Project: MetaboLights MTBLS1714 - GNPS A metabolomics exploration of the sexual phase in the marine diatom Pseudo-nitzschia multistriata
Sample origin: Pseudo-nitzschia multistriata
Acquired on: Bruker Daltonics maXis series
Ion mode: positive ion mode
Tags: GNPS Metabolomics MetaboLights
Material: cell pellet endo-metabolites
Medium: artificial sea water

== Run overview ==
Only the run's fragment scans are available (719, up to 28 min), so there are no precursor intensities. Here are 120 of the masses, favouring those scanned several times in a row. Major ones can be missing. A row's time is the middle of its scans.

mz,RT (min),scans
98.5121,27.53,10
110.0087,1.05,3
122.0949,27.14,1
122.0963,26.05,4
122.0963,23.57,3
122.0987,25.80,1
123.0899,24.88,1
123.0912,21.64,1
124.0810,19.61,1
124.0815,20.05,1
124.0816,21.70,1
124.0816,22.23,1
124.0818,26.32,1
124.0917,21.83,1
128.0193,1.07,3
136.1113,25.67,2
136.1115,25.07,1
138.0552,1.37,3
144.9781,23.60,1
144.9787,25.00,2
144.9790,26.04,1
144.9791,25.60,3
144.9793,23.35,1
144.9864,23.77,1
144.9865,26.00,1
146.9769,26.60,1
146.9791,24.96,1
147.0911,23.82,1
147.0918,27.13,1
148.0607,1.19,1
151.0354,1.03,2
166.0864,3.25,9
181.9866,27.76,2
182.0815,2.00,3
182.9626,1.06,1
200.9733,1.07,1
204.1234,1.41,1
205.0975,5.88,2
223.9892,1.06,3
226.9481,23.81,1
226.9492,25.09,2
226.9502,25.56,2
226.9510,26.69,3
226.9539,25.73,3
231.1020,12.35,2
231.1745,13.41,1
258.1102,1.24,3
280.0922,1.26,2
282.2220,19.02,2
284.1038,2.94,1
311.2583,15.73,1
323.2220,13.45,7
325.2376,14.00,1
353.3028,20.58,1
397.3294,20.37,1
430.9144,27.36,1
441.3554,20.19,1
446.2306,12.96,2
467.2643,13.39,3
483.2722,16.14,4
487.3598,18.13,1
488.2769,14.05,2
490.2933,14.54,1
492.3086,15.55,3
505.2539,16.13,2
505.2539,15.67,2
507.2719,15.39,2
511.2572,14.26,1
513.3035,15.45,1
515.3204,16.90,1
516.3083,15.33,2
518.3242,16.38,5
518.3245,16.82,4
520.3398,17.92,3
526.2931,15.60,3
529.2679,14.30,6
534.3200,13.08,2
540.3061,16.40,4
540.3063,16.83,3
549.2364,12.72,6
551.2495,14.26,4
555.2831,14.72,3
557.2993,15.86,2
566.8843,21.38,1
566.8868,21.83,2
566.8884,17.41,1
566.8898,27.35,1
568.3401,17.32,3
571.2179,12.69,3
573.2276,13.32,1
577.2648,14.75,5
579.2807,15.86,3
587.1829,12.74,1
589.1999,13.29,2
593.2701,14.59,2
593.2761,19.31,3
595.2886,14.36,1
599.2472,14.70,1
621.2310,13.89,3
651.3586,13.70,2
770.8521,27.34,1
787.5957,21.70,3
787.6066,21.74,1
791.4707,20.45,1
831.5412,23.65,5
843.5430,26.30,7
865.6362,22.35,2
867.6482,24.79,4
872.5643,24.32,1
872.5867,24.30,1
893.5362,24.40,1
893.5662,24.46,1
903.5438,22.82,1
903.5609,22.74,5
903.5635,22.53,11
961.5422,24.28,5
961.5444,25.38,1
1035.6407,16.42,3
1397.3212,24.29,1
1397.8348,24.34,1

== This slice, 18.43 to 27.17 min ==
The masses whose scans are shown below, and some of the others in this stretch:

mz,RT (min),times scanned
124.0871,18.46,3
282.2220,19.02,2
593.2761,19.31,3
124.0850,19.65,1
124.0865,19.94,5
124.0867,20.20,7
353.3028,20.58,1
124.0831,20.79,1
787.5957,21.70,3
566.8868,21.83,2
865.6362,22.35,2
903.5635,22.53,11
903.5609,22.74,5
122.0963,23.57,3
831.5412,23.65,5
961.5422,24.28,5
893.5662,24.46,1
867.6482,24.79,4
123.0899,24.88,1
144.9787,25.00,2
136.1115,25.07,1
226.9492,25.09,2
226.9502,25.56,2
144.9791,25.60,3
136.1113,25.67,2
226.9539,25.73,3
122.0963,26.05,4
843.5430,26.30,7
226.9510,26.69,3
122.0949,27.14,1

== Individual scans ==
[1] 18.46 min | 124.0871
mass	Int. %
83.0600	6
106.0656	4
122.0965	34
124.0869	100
Ion formula probably C6H10N3+.

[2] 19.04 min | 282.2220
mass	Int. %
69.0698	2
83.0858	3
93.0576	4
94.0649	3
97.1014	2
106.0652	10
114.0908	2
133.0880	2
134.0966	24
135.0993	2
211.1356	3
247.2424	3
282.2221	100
[M+H]+ of C20H27N; best candidate, uncertain: N-phenyl-4-(2,4,4-trimethylpentan-2-yl)aniline, CC(C)(C)CC(C)(C)c1ccc(Nc2ccccc2)cc1. Likely class: Benzene and substituted derivatives.
Annotated peaks: 282.2221 = C20H28N+ (precursor) | 211.1356 = C15H17N+• | 134.0966 = C9H12N+ | 106.0652 = C7H8N+ | 97.1014 = C7H13+ | 94.0649 = C6H8N+ | 93.0576 = C6H7N+• | 83.0858 = C6H11+ | 69.0698 = C5H9+
Ranked candidates for C20H27N [M+H]+: N-phenyl-4-(2,4,4-trimethylpentan-2-yl)aniline, CC(C)(C)CC(C)(C)c1ccc(Nc2ccccc2)cc1 (53%) | DBDPA, CC(C)(C)c1ccc(Nc2ccc(C(C)(C)C)cc2)cc1 (10%) | 4-(2-methylheptan-2-yl)-N-phenylaniline, CCCCCC(C)(C)c1ccc(Nc2ccccc2)cc1 (6%) | not listed (31%)

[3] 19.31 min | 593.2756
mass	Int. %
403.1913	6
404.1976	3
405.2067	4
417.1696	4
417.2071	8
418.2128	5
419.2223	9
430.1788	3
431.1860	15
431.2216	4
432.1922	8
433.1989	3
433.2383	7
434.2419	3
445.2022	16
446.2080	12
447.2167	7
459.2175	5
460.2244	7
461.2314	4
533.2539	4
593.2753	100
C35H37N4O5+; most likely C35H36N4O5 as [M+H]+. No structure assigned. Likely class: Tetrapyrroles and derivatives.
Annotated peaks: 593.2753 = C35H37N4O5+ (precursor) | 533.2539 = C33H33N4O3+ | 461.2314 = C29H33O5+ | 460.2244 = C27H30N3O4+ | 446.2080 = C26H28N3O4+ | 433.1989 = C25H27N3O4+• | 432.1922 = C25H26N3O4+ | 418.2128 = C25H28N3O3+ | 404.1976 = C24H26N3O3+

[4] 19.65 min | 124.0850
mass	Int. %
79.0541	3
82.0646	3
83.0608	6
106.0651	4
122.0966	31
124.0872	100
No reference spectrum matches. No confident formula. Small ions: 82.0646 C5H8N+, 79.0541 C6H7+.

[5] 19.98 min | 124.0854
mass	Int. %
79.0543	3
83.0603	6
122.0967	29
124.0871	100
C6H10N3+; most likely C6H9N3 as [M+H]+. No structure assigned.

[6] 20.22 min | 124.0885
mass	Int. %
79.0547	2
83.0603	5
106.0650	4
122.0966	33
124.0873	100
C6H10N3+; most likely C6H9N3 as [M+H]+. No structure assigned.

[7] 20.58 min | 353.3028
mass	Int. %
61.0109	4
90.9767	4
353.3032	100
The ion is C20H42NaO3+. This ion alone may not settle the call.

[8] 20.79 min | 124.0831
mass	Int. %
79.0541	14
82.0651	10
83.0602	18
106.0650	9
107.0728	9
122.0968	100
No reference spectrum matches. No confident formula.

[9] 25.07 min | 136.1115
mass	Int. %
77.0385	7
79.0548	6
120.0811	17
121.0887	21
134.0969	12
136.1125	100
The ion is C9H14N+.
Annotated peaks: 136.1125 = C9H14N+ (precursor) | 121.0887 = C8H11N+• | 120.0811 = C8H10N+ | 79.0548 = C6H7+ | 77.0385 = C6H5+

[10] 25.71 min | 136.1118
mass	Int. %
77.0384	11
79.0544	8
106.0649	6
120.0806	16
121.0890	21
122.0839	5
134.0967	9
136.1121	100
The ion is C9H14N+.
Annotated peaks: 136.1121 = C9H14N+ (precursor) | 121.0890 = C8H11N+• | 120.0806 = C8H10N+ | 106.0649 = C7H8N+ | 79.0544 = C6H7+ | 77.0384 = C6H5+

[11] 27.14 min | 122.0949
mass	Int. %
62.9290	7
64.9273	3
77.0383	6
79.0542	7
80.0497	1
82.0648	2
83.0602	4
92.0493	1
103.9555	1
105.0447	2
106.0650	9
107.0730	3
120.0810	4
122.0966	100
C8H12N+; most likely C8H11N as [M+H]+. No structure assigned.
Annotated peaks: 122.0966 = C8H12N+ (precursor) | 107.0730 = C7H9N+• | 106.0650 = C7H8N+ | 92.0493 = C6H6N+ | 82.0648 = C5H8N+ | 80.0497 = C5H6N+ | 79.0542 = C6H7+ | 77.0383 = C6H5+
Ranked candidates for C8H11N [M+H]+: 2,5-Xylidine, Cc1ccc(C)c(N)c1 (20%) | 2,3-Xylidine, Cc1cccc(N)c1C (11%) | 2,4-Dimethylaniline, Cc1ccc(N)c(C)c1 (7%) | N,N-Dimethylaniline, CN(C)c1ccccc1 (7%) | 3,5-Xylidine, Cc1cc(C)cc(N)c1 (6%) | not listed (49%)

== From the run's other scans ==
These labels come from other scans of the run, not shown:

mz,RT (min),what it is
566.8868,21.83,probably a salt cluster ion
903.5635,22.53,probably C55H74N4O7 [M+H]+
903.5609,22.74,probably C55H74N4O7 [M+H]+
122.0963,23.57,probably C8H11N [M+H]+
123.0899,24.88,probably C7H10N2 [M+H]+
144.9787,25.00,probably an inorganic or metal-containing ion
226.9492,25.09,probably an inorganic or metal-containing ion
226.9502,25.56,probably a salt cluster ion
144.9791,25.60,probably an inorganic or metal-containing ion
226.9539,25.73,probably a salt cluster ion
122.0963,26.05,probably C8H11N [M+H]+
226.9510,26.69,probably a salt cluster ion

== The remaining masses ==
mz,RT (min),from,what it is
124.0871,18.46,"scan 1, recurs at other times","tentatively C6H10N3+ (perhaps background, or a peak's tail)"
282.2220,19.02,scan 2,"tentatively N-phenyl-4-(2,4,4-trimethylpentan-2-yl)aniline, C20H27N [M+H]+, usually a lab contaminant"
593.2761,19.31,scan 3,probably C35H36N4O5 [M+H]+
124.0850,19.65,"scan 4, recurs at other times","unknown (perhaps background, or a peak's tail)"
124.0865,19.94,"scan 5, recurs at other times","probably C6H9N3 [M+H]+ (perhaps background, or a peak's tail)"
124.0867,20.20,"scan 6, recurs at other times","probably C6H9N3 [M+H]+ (perhaps background, or a peak's tail)"
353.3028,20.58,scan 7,probably C20H42NaO3+
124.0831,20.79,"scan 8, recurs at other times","unknown (perhaps background, or a peak's tail)"
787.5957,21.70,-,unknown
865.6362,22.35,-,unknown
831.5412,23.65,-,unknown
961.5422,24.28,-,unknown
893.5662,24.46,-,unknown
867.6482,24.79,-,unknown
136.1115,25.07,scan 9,C9H14N+
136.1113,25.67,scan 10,C9H14N+
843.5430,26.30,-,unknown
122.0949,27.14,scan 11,probably C8H11N [M+H]+